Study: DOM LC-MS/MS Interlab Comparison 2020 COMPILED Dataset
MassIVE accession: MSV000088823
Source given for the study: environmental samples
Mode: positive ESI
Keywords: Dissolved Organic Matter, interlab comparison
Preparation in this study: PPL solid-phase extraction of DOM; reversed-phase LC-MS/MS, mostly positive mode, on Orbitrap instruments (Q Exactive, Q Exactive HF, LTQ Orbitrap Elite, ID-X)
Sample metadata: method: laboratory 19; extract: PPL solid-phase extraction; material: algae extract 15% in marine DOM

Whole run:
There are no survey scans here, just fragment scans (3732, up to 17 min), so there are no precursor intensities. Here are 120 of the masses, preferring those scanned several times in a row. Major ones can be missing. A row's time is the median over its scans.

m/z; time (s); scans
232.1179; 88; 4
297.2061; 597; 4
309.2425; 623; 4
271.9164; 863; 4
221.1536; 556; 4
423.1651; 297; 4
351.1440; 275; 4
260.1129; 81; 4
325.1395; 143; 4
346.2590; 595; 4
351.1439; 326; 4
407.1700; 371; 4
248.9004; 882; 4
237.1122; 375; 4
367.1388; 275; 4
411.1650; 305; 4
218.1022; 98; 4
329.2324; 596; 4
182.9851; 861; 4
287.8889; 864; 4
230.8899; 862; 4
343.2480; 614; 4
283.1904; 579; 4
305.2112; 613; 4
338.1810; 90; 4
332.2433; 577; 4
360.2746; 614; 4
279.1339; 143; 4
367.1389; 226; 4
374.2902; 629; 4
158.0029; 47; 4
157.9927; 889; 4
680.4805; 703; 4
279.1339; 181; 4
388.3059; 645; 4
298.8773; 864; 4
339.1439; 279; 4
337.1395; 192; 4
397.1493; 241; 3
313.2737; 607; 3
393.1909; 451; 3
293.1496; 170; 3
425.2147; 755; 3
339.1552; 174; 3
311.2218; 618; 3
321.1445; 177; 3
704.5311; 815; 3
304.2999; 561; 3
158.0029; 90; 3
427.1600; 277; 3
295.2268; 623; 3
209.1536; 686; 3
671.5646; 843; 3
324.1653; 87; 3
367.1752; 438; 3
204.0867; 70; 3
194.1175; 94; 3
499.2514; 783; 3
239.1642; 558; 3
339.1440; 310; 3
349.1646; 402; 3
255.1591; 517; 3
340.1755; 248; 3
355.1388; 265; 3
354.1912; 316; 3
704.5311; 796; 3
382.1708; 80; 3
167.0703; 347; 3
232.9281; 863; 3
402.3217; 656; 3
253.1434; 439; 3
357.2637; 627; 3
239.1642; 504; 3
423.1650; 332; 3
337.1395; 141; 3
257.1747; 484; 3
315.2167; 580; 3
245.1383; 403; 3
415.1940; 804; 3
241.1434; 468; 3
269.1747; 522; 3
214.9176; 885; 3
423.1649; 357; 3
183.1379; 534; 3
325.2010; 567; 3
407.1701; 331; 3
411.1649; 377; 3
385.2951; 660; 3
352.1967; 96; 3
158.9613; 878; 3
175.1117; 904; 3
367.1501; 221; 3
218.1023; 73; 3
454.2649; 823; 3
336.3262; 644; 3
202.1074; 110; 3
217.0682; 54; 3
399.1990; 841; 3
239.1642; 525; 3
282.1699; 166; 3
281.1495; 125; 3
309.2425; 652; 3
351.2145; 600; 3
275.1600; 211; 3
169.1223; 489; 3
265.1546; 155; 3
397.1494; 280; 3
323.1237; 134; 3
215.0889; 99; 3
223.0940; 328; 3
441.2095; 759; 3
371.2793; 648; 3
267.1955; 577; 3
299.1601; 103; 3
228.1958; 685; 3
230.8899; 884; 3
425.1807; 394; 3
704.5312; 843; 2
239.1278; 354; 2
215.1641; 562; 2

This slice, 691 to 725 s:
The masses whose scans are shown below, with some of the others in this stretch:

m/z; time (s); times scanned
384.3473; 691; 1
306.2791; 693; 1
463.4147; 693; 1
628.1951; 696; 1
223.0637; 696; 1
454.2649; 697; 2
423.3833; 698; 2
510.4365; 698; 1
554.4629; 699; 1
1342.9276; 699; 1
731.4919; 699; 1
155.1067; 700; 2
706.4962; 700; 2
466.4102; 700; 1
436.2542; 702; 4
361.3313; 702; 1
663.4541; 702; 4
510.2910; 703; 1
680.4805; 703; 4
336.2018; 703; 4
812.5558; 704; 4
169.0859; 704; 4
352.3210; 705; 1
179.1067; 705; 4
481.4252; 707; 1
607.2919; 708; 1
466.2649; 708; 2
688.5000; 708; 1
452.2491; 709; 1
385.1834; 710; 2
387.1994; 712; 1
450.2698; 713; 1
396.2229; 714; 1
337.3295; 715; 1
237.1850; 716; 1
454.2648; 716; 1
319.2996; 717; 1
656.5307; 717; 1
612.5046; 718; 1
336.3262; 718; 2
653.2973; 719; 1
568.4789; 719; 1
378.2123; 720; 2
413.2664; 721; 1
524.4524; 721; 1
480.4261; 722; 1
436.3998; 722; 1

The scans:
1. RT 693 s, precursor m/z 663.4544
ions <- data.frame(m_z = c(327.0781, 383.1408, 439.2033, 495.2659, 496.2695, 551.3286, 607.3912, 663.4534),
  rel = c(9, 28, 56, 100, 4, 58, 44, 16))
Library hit: Tris(2,4-di-tert-butylphenyl)phosphate; C42H63O4P; [M+H]+; CC(C)(C)c1cc(C(C)(C)C)ccc1OP(=O)(Oc1ccc(C(C)(C)C)cc1C(C)(C)C)Oc1ccc(C(C)(C)C)cc1C(C)(C)C. Class: Organic acids and derivatives / Organic phosphoric acids and derivatives.
Assigned peaks:
663.4534 = C42H64O4P+ (precursor)
607.3912 = C38H56O4P+ (C4H8 lost)
551.3286 = C34H48O4P+
495.2659 = C30H40O4P+
439.2033 = C26H32O4P+
383.1408 = C22H24O4P+

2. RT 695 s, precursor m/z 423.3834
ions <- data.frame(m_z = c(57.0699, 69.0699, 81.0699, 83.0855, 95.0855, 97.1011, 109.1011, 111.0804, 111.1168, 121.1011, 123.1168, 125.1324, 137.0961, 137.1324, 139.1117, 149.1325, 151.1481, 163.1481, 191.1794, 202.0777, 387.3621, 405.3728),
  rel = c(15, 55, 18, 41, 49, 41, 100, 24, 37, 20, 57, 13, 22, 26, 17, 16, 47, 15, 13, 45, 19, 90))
Likely formula C27H50O3 ([M+H]+, ion C27H51O3+).
Assigned peaks:
405.3728 = C27H49O2+ (H2O lost)
387.3621 = C27H47O+ (2 H2O lost)
191.1794 = C14H23+
163.1481 = C12H19+
151.1481 = C11H19+
149.1325 = C11H17+
139.1117 = C9H15O+
137.1324 = C10H17+
137.0961 = C9H13O+
125.1324 = C9H17+
123.1168 = C9H15+
111.1168 = C8H15+
111.0804 = C7H11O+
109.1011 = C8H13+
97.1011 = C7H13+
95.0855 = C7H11+
83.0855 = C6H11+
81.0699 = C6H9+
69.0699 = C5H9+
57.0699 = C4H9+

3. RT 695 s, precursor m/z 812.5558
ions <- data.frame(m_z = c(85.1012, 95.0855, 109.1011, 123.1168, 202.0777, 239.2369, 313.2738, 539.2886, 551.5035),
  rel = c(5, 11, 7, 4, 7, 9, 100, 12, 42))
sulfoquinovosyldiacylglycerol; SQDG 16:0_16:0; C41H78O12S; [M+NH4]+.
Assigned peaks:
551.5035 = C35H67O4+
539.2886 = C25H47O10S+
313.2738 = C19H37O3+
239.2369 = C16H31O+
123.1168 = C9H15+
109.1011 = C8H13+
95.0855 = C7H11+
85.1012 = C6H13+

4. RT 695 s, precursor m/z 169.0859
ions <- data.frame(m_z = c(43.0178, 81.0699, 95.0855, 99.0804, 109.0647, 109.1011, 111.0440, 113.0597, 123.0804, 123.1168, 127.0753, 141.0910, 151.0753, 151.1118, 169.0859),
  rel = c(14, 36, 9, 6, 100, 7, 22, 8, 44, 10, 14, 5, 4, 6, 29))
The ion is C9H13O3+.
Assigned peaks:
169.0859 = C9H13O3+ (precursor)
151.0753 = C9H11O2+ (H2O lost)
141.0910 = C8H13O2+ (CO lost)
127.0753 = C7H11O2+ (C2H2O lost)
113.0597 = C6H9O2+ (C3H4O lost)
111.0440 = C6H7O2+ (C3H6O lost)
109.0647 = C7H9O+ (C2H4O2 lost)
99.0804 = C6H11O+ (C3H2O2 lost)
95.0855 = C7H11+ (C2H2O3 lost)
81.0699 = C6H9+ (C3H4O3 lost)
43.0178 = C2H3O+

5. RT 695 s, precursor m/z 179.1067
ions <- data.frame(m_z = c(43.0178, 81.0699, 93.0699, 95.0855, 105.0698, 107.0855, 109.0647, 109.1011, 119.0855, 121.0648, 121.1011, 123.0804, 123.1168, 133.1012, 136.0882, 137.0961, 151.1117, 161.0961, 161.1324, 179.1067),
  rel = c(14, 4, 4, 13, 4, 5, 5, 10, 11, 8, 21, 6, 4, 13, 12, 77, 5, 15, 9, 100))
Likely formula C11H14O2 ([M+H]+, ion C11H15O2+). Class: Organooxygen compounds.
Ranked candidates for C11H14O2 [M+H]+:
3-acetyl-2,4,4-trimethylcyclohexa-2,5-dien-1-one, CC(=O)C1=C(C)C(=O)C=CC1(C)C: 0.16
2,6-dimethyl-6-(2-oxopropyl)cyclohexa-2,4-dien-1-one, CC(=O)CC1(C)C=CC=C(C)C1=O: 0.10
5-acetyl-4,6,6-trimethylcyclohexa-2,4-dien-1-one, CC(=O)C1=C(C)C=CC(=O)C1(C)C: 0.07
other: 0.67
Assigned peaks:
179.1067 = C11H15O2+ (precursor)
161.0961 = C11H13O+ (H2O lost)
151.1117 = C10H15O+ (CO lost)
137.0961 = C9H13O+ (C2H2O lost)
136.0882 = C9H12O+•
133.1012 = C10H13+ (CH2O2 lost)
123.1168 = C9H15+ (C2O2 lost)
121.0648 = C8H9O+ (C3H6O lost)
119.0855 = C9H11+ (C2H4O2 lost)
109.1011 = C8H13+ (C3H2O2 lost)
109.0647 = C7H9O+ (C4H6O lost)
107.0855 = C8H11+ (C3H4O2 lost)
105.0698 = C8H9+ (C3H6O2 lost)
95.0855 = C7H11+ (C4H4O2 lost)
93.0699 = C7H9+ (C4H6O2 lost)
81.0699 = C6H9+ (C5H6O2 lost)
43.0178 = C2H3O+

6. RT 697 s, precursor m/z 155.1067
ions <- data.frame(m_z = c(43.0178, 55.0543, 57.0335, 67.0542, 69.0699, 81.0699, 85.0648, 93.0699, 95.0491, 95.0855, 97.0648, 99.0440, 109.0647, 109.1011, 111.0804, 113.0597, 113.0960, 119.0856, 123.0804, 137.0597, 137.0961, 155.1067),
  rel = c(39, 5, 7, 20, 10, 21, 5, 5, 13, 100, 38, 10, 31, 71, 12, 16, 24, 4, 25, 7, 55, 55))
The ion is C9H15O2+.
Assigned peaks:
155.1067 = C9H15O2+ (precursor)
137.0961 = C9H13O+ (H2O lost)
119.0856 = C9H11+ (2 H2O lost)
113.0960 = C7H13O+ (C2H2O lost)
113.0597 = C6H9O2+ (C3H6 lost)
111.0804 = C7H11O+ (C2H4O lost)
109.1011 = C8H13+ (CH2O2 lost)
109.0647 = C7H9O+ (C2H6O lost)
99.0440 = C5H7O2+ (C4H8 lost)
97.0648 = C6H9O+ (C3H6O lost)
95.0855 = C7H11+ (C2H4O2 lost)
95.0491 = C6H7O+ (C3H8O lost)
93.0699 = C7H9+ (C2H6O2 lost)
85.0648 = C5H9O+ (C4H6O lost)
81.0699 = C6H9+ (C3H6O2 lost)
69.0699 = C5H9+ (C4H6O2 lost)
67.0542 = C5H7+ (C4H8O2 lost)
57.0335 = C3H5O+ (C6H10O lost)
55.0543 = C4H7+
43.0178 = C2H3O+

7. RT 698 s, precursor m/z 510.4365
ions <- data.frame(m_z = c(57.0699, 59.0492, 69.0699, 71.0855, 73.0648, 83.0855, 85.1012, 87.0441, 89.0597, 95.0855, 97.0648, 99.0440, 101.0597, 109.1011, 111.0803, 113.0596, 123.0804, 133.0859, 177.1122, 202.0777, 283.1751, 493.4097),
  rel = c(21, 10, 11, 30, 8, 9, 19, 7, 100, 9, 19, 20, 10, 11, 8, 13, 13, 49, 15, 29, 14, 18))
Tentative composition C27H60NO7+.
Ranked candidates for C27H56O7 [M+NH4]+:
CCCCCCCCCCCCCCCOCCOCCOCCOCCOCCOCCO: 0.50
other: 0.50
Assigned peaks:
493.4097 = C27H57O7+ (NH3 lost)
283.1751 = C12H27O7+
113.0596 = C6H9O2+
111.0803 = C7H11O+
109.1011 = C8H13+
101.0597 = C5H9O2+
99.0440 = C5H7O2+
97.0648 = C6H9O+
95.0855 = C7H11+
87.0441 = C4H7O2+
85.1012 = C6H13+
83.0855 = C6H11+
73.0648 = C4H9O+
71.0855 = C5H11+
69.0699 = C5H9+
59.0492 = C3H7O+
57.0699 = C4H9+

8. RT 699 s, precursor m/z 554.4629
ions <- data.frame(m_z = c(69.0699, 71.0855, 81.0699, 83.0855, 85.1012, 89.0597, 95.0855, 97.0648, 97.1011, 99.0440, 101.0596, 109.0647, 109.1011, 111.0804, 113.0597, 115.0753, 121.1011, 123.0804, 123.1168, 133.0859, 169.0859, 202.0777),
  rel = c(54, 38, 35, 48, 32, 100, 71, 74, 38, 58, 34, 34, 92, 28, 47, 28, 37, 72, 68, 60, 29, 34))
Tentative composition C29H64NO8+. The call may need more than this one scan.
Ranked candidates for C29H60O8 [M+NH4]+:
CCCCCCCCCCOCC(C)OCC(C)OCC(C)OCC(C)OCC(C)OCCOCCO (in silico): 0.14
other: 0.86
Assigned peaks:
169.0859 = C9H13O3+
123.1168 = C9H15+
115.0753 = C6H11O2+
113.0597 = C6H9O2+
111.0804 = C7H11O+
109.1011 = C8H13+
109.0647 = C7H9O+
101.0596 = C5H9O2+
99.0440 = C5H7O2+
97.1011 = C7H13+
97.0648 = C6H9O+
95.0855 = C7H11+
85.1012 = C6H13+
83.0855 = C6H11+
81.0699 = C6H9+
71.0855 = C5H11+
69.0699 = C5H9+

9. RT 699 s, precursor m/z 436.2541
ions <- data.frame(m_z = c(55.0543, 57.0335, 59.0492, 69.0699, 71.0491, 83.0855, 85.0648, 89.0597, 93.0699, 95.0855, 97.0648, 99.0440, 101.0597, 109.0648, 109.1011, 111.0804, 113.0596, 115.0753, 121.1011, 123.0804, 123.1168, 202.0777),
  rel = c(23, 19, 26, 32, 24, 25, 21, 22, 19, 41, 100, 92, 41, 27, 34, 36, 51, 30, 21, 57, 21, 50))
Likely formula C20H34O9 ([M+NH4]+, ion C20H38NO9+).
Assigned peaks:
123.1168 = C9H15+
115.0753 = C6H11O2+
113.0596 = C6H9O2+
111.0804 = C7H11O+
109.1011 = C8H13+
109.0648 = C7H9O+
101.0597 = C5H9O2+
99.0440 = C5H7O2+
97.0648 = C6H9O+
95.0855 = C7H11+
93.0699 = C7H9+
89.0597 = C4H9O2+
85.0648 = C5H9O+
83.0855 = C6H11+
71.0491 = C4H7O+
69.0699 = C5H9+
59.0492 = C3H7O+
57.0335 = C3H5O+
55.0543 = C4H7+

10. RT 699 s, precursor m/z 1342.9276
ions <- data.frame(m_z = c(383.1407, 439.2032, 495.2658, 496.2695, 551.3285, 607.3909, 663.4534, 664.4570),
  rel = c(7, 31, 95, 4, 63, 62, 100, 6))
The ion is C84H130NO8P2+. Another ion of the same compound would help confirm this. Much of the strong signal is not assigned to this ion.

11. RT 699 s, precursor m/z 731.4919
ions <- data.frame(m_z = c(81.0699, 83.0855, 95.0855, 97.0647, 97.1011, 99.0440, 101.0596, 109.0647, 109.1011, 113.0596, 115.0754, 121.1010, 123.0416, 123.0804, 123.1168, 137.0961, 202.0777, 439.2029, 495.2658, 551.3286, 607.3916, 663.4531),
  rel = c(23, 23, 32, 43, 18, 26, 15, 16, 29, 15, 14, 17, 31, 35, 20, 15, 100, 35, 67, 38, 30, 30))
Fragments with one fitting formula: 137.0961 C9H13O+, 123.1168 C9H15+, 115.0754 C6H11O2+, 113.0596 C6H9O2+, 109.1011 C8H13+, 109.0647 C7H9O+, 101.0596 C5H9O2+, 99.0440 C5H7O2+, 97.1011 C7H13+, 97.0647 C6H9O+, 95.0855 C7H11+, 83.0855 C6H11+, 81.0699 C6H9+. No confident formula. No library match.

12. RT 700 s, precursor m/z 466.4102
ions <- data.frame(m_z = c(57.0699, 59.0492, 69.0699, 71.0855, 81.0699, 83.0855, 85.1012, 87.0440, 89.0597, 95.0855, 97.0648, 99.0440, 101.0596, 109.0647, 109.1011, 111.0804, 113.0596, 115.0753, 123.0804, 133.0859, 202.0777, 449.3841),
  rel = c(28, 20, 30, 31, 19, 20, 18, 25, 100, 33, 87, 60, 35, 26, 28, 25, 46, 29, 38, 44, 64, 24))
Likely formula C25H52O6 ([M+NH4]+, ion C25H56NO6+). Class: Organooxygen compounds. A better scan would help confirm this.
Ranked candidates for C25H52O6 [M+NH4]+:
CCCCCCCCCCCCCCCOCCOCCOCCOCCOCCO: 0.10
CCCCCCCCCCCCCOCC(C)OCC(C)OCCOCCOCCO: 0.04
other: 0.86
Assigned peaks:
449.3841 = C25H53O6+ (NH3 lost)
115.0753 = C6H11O2+
113.0596 = C6H9O2+
111.0804 = C7H11O+
109.1011 = C8H13+
109.0647 = C7H9O+
101.0596 = C5H9O2+
99.0440 = C5H7O2+
97.0648 = C6H9O+
95.0855 = C7H11+
87.0440 = C4H7O2+
85.1012 = C6H13+
83.0855 = C6H11+
81.0699 = C6H9+
71.0855 = C5H11+
69.0699 = C5H9+
59.0492 = C3H7O+
57.0699 = C4H9+

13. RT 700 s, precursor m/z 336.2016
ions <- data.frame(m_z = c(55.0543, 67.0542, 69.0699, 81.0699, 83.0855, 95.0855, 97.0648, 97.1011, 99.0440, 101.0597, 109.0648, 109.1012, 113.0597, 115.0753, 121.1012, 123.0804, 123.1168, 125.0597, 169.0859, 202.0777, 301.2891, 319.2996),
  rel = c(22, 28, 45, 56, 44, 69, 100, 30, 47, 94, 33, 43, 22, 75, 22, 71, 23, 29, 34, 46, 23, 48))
Tentative composition C15H30NO7+.
Assigned peaks:
169.0859 = C9H13O3+
125.0597 = C7H9O2+
123.1168 = C9H15+
115.0753 = C6H11O2+
113.0597 = C6H9O2+
109.1012 = C8H13+
109.0648 = C7H9O+
101.0597 = C5H9O2+
99.0440 = C5H7O2+
97.1011 = C7H13+
97.0648 = C6H9O+
95.0855 = C7H11+
83.0855 = C6H11+
81.0699 = C6H9+
69.0699 = C5H9+
67.0542 = C5H7+
55.0543 = C4H7+

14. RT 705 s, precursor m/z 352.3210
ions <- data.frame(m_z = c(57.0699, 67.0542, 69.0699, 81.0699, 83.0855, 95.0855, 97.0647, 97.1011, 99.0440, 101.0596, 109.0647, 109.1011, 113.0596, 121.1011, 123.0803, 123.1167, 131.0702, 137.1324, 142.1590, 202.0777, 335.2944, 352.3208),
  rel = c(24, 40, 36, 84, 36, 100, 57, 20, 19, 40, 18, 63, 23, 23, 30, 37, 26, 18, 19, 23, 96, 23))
Likely formula C22H38O2 ([M+NH4]+, ion C22H42NO2+). Class: Fatty Acyls.
Assigned peaks:
352.3208 = C22H42NO2+ (precursor)
335.2944 = C22H39O2+ (NH3 lost)
137.1324 = C10H17+
123.1167 = C9H15+
113.0596 = C6H9O2+
109.1011 = C8H13+
109.0647 = C7H9O+
101.0596 = C5H9O2+
99.0440 = C5H7O2+
97.1011 = C7H13+
97.0647 = C6H9O+
95.0855 = C7H11+
83.0855 = C6H11+
81.0699 = C6H9+
69.0699 = C5H9+
67.0542 = C5H7+
57.0699 = C4H9+

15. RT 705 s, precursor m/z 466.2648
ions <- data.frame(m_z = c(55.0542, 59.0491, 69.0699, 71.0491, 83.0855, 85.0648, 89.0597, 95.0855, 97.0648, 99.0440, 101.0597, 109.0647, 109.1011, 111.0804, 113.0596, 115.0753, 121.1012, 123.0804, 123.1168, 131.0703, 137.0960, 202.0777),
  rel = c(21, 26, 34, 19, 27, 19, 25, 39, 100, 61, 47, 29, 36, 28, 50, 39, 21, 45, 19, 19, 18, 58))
Likely formula C21H36O10 ([M+NH4]+, ion C21H40NO10+).
Assigned peaks:
137.0960 = C9H13O+
131.0703 = C6H11O3+
123.1168 = C9H15+
115.0753 = C6H11O2+
113.0596 = C6H9O2+
111.0804 = C7H11O+
109.1011 = C8H13+
109.0647 = C7H9O+
101.0597 = C5H9O2+
99.0440 = C5H7O2+
97.0648 = C6H9O+
95.0855 = C7H11+
89.0597 = C4H9O2+
85.0648 = C5H9O+
83.0855 = C6H11+
71.0491 = C4H7O+
69.0699 = C5H9+
59.0491 = C3H7O+
55.0542 = C4H7+

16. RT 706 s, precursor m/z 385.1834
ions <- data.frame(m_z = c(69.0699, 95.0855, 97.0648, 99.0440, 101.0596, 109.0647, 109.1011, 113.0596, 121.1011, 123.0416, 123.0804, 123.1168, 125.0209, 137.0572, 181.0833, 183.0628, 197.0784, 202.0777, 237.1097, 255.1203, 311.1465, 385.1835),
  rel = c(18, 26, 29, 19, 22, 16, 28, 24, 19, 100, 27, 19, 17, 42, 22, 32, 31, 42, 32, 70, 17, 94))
Tentative composition C17H30NaO8+.
Assigned peaks:
385.1835 = C17H30NaO8+ (precursor)
311.1465 = C14H24NaO6+ (C3H6O2 lost)
255.1203 = C11H20NaO5+
237.1097 = C11H18NaO4+
197.0784 = C8H14NaO4+
183.0628 = C7H12NaO4+
181.0833 = C8H14NaO3+
137.0572 = C6H10NaO2+
125.0209 = C4H6NaO3+
123.1168 = C9H15+
123.0416 = C5H8NaO2+
113.0596 = C6H9O2+
109.1011 = C8H13+
109.0647 = C7H9O+
101.0596 = C5H9O2+
99.0440 = C5H7O2+
97.0648 = C6H9O+
95.0855 = C7H11+
69.0699 = C5H9+

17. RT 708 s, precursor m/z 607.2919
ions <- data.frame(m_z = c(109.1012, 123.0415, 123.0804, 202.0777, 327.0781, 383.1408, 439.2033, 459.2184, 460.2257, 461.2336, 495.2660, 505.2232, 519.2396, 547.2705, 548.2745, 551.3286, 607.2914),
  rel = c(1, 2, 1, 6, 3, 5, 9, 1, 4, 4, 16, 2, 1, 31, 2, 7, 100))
Likely formula C36H38N4O5 ([M+H]+, ion C36H39N4O5+). A better scan would help confirm this.
Assigned peaks:
607.2914 = C36H39N4O5+ (precursor)
547.2705 = C34H35N4O3+ (C2H4O2 lost)
519.2396 = C32H31N4O3+ (C4H8O2 lost)
505.2232 = C31H29N4O3+
495.2660 = C35H33N3+•
461.2336 = C30H29N4O+
459.2184 = C30H27N4O+
439.2033 = C31H25N3+•
383.1408 = C27H17N3+•
109.1012 = C8H13+

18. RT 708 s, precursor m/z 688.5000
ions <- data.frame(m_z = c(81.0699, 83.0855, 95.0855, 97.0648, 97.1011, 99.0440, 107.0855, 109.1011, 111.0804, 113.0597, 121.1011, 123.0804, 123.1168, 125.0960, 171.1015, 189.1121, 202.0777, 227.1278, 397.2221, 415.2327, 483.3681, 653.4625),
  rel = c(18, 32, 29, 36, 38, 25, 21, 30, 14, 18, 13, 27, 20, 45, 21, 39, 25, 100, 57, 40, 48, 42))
Tentative composition C37H70NO10+.
Assigned peaks:
653.4625 = C37H65O9+ (H2O + NH3 lost)
483.3681 = C28H51O6+
415.2327 = C21H35O8+
227.1278 = C12H19O4+
189.1121 = C9H17O4+
171.1015 = C9H15O3+
125.0960 = C8H13O+
123.1168 = C9H15+
113.0597 = C6H9O2+
111.0804 = C7H11O+
109.1011 = C8H13+
107.0855 = C8H11+
99.0440 = C5H7O2+
97.1011 = C7H13+
97.0648 = C6H9O+
95.0855 = C7H11+
83.0855 = C6H11+
81.0699 = C6H9+

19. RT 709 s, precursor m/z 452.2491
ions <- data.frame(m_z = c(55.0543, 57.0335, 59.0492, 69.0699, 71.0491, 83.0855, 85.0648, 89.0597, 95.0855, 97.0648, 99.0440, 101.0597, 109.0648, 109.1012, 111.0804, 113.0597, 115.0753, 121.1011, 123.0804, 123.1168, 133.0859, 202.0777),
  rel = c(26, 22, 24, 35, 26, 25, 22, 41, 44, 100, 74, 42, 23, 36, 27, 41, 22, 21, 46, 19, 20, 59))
Tentative composition C20H38NO10+. Another ion of the same compound would help confirm this.
Assigned peaks:
133.0859 = C6H13O3+
123.1168 = C9H15+
115.0753 = C6H11O2+
113.0597 = C6H9O2+
111.0804 = C7H11O+
109.1012 = C8H13+
109.0648 = C7H9O+
101.0597 = C5H9O2+
99.0440 = C5H7O2+
97.0648 = C6H9O+
95.0855 = C7H11+
89.0597 = C4H9O2+
85.0648 = C5H9O+
83.0855 = C6H11+
71.0491 = C4H7O+
69.0699 = C5H9+
59.0492 = C3H7O+
57.0335 = C3H5O+
55.0543 = C4H7+

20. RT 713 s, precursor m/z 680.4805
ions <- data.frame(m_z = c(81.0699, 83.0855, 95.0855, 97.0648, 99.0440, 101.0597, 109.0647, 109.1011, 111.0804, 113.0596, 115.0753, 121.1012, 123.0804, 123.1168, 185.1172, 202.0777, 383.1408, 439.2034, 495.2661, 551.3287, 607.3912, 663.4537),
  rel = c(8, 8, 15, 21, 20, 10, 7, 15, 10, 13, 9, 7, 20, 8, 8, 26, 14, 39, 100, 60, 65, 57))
Tentative composition C42H67NO4P+.
Assigned peaks:
663.4537 = C42H64O4P+ (NH3 lost)
607.3912 = C38H56O4P+ (C4H11N lost)
551.3287 = C34H48O4P+
495.2661 = C30H40O4P+
439.2034 = C26H32O4P+
383.1408 = C22H24O4P+
123.1168 = C9H15+
111.0804 = C7H11O+
109.1011 = C8H13+
109.0647 = C7H9O+
97.0648 = C6H9O+
95.0855 = C7H11+
83.0855 = C6H11+
81.0699 = C6H9+

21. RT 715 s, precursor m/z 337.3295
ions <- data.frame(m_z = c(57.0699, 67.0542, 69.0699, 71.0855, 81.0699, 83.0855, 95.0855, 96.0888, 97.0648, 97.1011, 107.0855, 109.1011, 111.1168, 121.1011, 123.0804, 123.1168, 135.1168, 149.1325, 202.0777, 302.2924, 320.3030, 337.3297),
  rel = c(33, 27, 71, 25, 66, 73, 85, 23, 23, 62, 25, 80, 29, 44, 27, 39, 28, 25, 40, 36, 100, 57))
Tentative composition C22H42NO+. The selected precursor is its M+1 isotope peak.

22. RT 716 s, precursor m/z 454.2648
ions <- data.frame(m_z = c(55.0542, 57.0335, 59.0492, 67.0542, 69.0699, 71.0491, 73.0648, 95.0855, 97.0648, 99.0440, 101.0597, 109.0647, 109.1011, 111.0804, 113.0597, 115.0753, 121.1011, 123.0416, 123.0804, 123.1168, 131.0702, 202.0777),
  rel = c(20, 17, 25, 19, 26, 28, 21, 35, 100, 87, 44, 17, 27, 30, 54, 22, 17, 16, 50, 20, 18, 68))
Likely formula C20H36O10 ([M+NH4]+, ion C20H40NO10+).
Assigned peaks:
131.0702 = C6H11O3+
123.1168 = C9H15+
115.0753 = C6H11O2+
113.0597 = C6H9O2+
111.0804 = C7H11O+
109.1011 = C8H13+
109.0647 = C7H9O+
101.0597 = C5H9O2+
99.0440 = C5H7O2+
97.0648 = C6H9O+
95.0855 = C7H11+
73.0648 = C4H9O+
71.0491 = C4H7O+
69.0699 = C5H9+
67.0542 = C5H7+
59.0492 = C3H7O+
57.0335 = C3H5O+
55.0542 = C4H7+

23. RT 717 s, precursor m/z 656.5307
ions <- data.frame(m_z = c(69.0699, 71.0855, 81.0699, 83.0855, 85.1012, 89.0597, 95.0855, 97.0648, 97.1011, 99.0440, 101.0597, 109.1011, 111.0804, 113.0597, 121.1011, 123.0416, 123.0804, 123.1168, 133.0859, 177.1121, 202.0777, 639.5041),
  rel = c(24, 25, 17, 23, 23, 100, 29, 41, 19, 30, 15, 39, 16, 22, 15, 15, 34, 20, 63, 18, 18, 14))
Likely formula C34H70O10 ([M+NH4]+, ion C34H74NO10+).
Assigned peaks:
639.5041 = C34H71O10+ (NH3 lost)
123.1168 = C9H15+
113.0597 = C6H9O2+
111.0804 = C7H11O+
109.1011 = C8H13+
101.0597 = C5H9O2+
99.0440 = C5H7O2+
97.1011 = C7H13+
97.0648 = C6H9O+
95.0855 = C7H11+
85.1012 = C6H13+
83.0855 = C6H11+
81.0699 = C6H9+
71.0855 = C5H11+
69.0699 = C5H9+

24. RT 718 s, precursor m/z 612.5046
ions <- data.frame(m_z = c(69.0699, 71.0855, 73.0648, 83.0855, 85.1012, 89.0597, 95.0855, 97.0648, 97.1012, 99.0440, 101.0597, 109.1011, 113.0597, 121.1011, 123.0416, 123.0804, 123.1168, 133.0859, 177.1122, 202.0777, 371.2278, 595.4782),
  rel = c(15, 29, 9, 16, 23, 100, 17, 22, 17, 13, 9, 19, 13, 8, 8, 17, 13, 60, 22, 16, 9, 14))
[M+NH4]+ of C32H66O9; a weak lead is CCCCCCCCCCCCCCCCOCCOCCOCCOCCOCCOCCOCCOCCO or something close to it. Class: Organooxygen compounds.
Assigned peaks:
595.4782 = C32H67O9+ (NH3 lost)
371.2278 = C16H35O9+
123.1168 = C9H15+
113.0597 = C6H9O2+
109.1011 = C8H13+
101.0597 = C5H9O2+
99.0440 = C5H7O2+
97.1012 = C7H13+
97.0648 = C6H9O+
95.0855 = C7H11+
85.1012 = C6H13+
83.0855 = C6H11+
73.0648 = C4H9O+
71.0855 = C5H11+
69.0699 = C5H9+

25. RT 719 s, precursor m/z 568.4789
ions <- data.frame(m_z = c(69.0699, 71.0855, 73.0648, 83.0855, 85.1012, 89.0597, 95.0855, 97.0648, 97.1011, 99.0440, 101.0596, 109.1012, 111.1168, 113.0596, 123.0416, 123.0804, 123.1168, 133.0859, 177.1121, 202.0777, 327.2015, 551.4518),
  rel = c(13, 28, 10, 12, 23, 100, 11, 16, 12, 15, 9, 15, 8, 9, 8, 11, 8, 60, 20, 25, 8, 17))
Likely formula C30H62O8 ([M+NH4]+, ion C30H66NO8+). Class: Organooxygen compounds.
Ranked candidates for C30H62O8 [M+NH4]+:
CCCCCCCCCCCCCCCCOCCOCCOCCOCCOCCOCCOCCO: 0.40
CCCCCCCCOCCOCCOCCOCCOCCOCCOCCOCCCCCCCC: 0.05
other: 0.55
Assigned peaks:
551.4518 = C30H63O8+ (NH3 lost)
327.2015 = C14H31O8+
123.1168 = C9H15+
113.0596 = C6H9O2+
111.1168 = C8H15+
109.1012 = C8H13+
101.0596 = C5H9O2+
99.0440 = C5H7O2+
97.1011 = C7H13+
97.0648 = C6H9O+
95.0855 = C7H11+
85.1012 = C6H13+
83.0855 = C6H11+
73.0648 = C4H9O+
71.0855 = C5H11+
69.0699 = C5H9+

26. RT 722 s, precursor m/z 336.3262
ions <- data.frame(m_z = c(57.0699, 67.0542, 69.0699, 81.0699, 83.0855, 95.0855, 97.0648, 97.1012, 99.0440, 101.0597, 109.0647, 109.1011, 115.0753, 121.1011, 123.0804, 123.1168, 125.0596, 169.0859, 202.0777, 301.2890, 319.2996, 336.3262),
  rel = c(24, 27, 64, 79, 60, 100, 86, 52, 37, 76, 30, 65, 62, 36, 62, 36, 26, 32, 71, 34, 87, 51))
Likely formula C22H41NO ([M+H]+, ion C22H42NO+).
Assigned peaks:
336.3262 = C22H42NO+ (precursor)
319.2996 = C22H39O+ (NH3 lost)
301.2890 = C22H37+ (H2O + NH3 lost)
123.1168 = C9H15+
109.1011 = C8H13+
109.0647 = C7H9O+
97.1012 = C7H13+
97.0648 = C6H9O+
95.0855 = C7H11+
83.0855 = C6H11+
81.0699 = C6H9+
69.0699 = C5H9+
67.0542 = C5H7+
57.0699 = C4H9+

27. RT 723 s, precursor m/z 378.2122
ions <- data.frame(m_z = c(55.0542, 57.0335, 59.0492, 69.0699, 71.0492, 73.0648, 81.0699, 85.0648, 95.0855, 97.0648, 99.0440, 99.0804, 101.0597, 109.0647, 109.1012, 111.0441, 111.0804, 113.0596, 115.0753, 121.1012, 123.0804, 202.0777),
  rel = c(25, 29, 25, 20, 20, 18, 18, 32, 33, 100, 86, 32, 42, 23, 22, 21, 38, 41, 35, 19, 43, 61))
Likely formula C17H28O8 ([M+NH4]+, ion C17H32NO8+).
Ranked candidates for C17H28O8 [M+NH4]+:
C(OCC(COCC1CO1)(COCC1CO1)COCC1CO1)C1CO1: 0.13
other: 0.87
Assigned peaks:
115.0753 = C6H11O2+
113.0596 = C6H9O2+
111.0804 = C7H11O+
111.0441 = C6H7O2+
109.1012 = C8H13+
109.0647 = C7H9O+
101.0597 = C5H9O2+
99.0804 = C6H11O+
99.0440 = C5H7O2+
97.0648 = C6H9O+
95.0855 = C7H11+
85.0648 = C5H9O+
81.0699 = C6H9+
73.0648 = C4H9O+
71.0492 = C4H7O+
69.0699 = C5H9+
59.0492 = C3H7O+
57.0335 = C3H5O+
55.0542 = C4H7+

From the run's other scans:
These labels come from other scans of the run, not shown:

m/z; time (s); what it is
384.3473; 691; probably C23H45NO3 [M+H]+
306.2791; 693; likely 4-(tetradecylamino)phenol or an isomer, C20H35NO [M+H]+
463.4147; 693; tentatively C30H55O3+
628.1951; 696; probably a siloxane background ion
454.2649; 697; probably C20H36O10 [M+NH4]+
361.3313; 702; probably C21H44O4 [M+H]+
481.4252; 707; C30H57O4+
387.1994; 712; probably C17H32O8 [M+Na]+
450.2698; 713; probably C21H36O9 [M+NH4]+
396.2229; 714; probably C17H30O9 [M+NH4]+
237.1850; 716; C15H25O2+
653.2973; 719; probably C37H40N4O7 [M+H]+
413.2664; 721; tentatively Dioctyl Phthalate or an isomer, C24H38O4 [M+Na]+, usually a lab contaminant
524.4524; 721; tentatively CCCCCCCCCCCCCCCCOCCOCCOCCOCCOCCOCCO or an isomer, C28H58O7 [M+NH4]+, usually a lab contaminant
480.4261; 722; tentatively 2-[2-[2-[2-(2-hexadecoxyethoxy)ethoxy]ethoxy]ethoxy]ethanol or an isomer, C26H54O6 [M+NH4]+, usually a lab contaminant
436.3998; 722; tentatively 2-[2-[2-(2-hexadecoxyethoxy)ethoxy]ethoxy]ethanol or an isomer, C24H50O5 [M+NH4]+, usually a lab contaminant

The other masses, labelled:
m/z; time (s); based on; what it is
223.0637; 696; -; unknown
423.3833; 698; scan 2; probably C27H50O3 [M+H]+
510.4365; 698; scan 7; tentatively C27H60NO7+
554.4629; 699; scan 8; tentatively C29H64NO8+
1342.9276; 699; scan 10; probably C84H130NO8P2+ (the spectrum may be mixed)
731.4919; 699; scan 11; unknown
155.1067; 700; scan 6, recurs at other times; C9H15O2+ (perhaps background, or a peak's tail)
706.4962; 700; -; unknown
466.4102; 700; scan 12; probably C25H52O6 [M+NH4]+
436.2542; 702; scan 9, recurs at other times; probably C20H34O9 [M+NH4]+ (perhaps background, or a peak's tail)
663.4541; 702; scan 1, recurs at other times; putatively Tris(2,4-di-tert-butylphenyl)phosphate, C42H63O4P [M+H]+, usually a lab contaminant (perhaps background, or a peak's tail)
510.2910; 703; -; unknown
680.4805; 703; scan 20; tentatively C42H67NO4P+
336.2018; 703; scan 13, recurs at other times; tentatively C15H30NO7+ (perhaps background, or a peak's tail)
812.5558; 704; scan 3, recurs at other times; SQDG 16:0_16:0, C41H78O12S [M+NH4]+ (perhaps background, or a peak's tail)
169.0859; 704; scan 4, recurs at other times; C9H13O3+ (perhaps background, or a peak's tail)
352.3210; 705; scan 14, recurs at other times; probably C22H38O2 [M+NH4]+ (perhaps background, or a peak's tail)
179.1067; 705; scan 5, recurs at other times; probably C11H14O2 [M+H]+ (perhaps background, or a peak's tail)
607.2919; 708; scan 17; probably C36H38N4O5 [M+H]+
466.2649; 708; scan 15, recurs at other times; probably C21H36O10 [M+NH4]+ (perhaps background, or a peak's tail)
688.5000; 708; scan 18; tentatively C37H70NO10+
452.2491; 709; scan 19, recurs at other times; tentatively C20H38NO10+ (perhaps background, or a peak's tail)
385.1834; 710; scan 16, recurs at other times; tentatively C17H30NaO8+ (perhaps background, or a peak's tail)
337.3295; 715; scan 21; perhaps an isotope peak of C22H42NO+
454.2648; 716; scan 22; probably C20H36O10 [M+NH4]+
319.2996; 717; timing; probably [M+H-NH3]+ of the molecule that gives 336.3262 (C22H41NO)
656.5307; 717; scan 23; probably C34H70O10 [M+NH4]+, in a PEG-type series, so probably a contaminant
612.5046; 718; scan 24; tentatively CCCCCCCCCCCCCCCCOCCOCCOCCOCCOCCOCCOCCOCCO or an isomer, C32H66O9 [M+NH4]+, usually a lab contaminant
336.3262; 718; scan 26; probably C22H41NO [M+H]+
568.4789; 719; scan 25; probably C30H62O8 [M+NH4]+, in a PEG-type series, so probably a contaminant
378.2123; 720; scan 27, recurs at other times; probably C17H28O8 [M+NH4]+ (perhaps background, or a peak's tail)

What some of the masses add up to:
- At 718 s, 2 masses probably come from one molecule, C22H41NO: 336.3262 [M+H]+ and 319.2996 [M+H-NH3]+.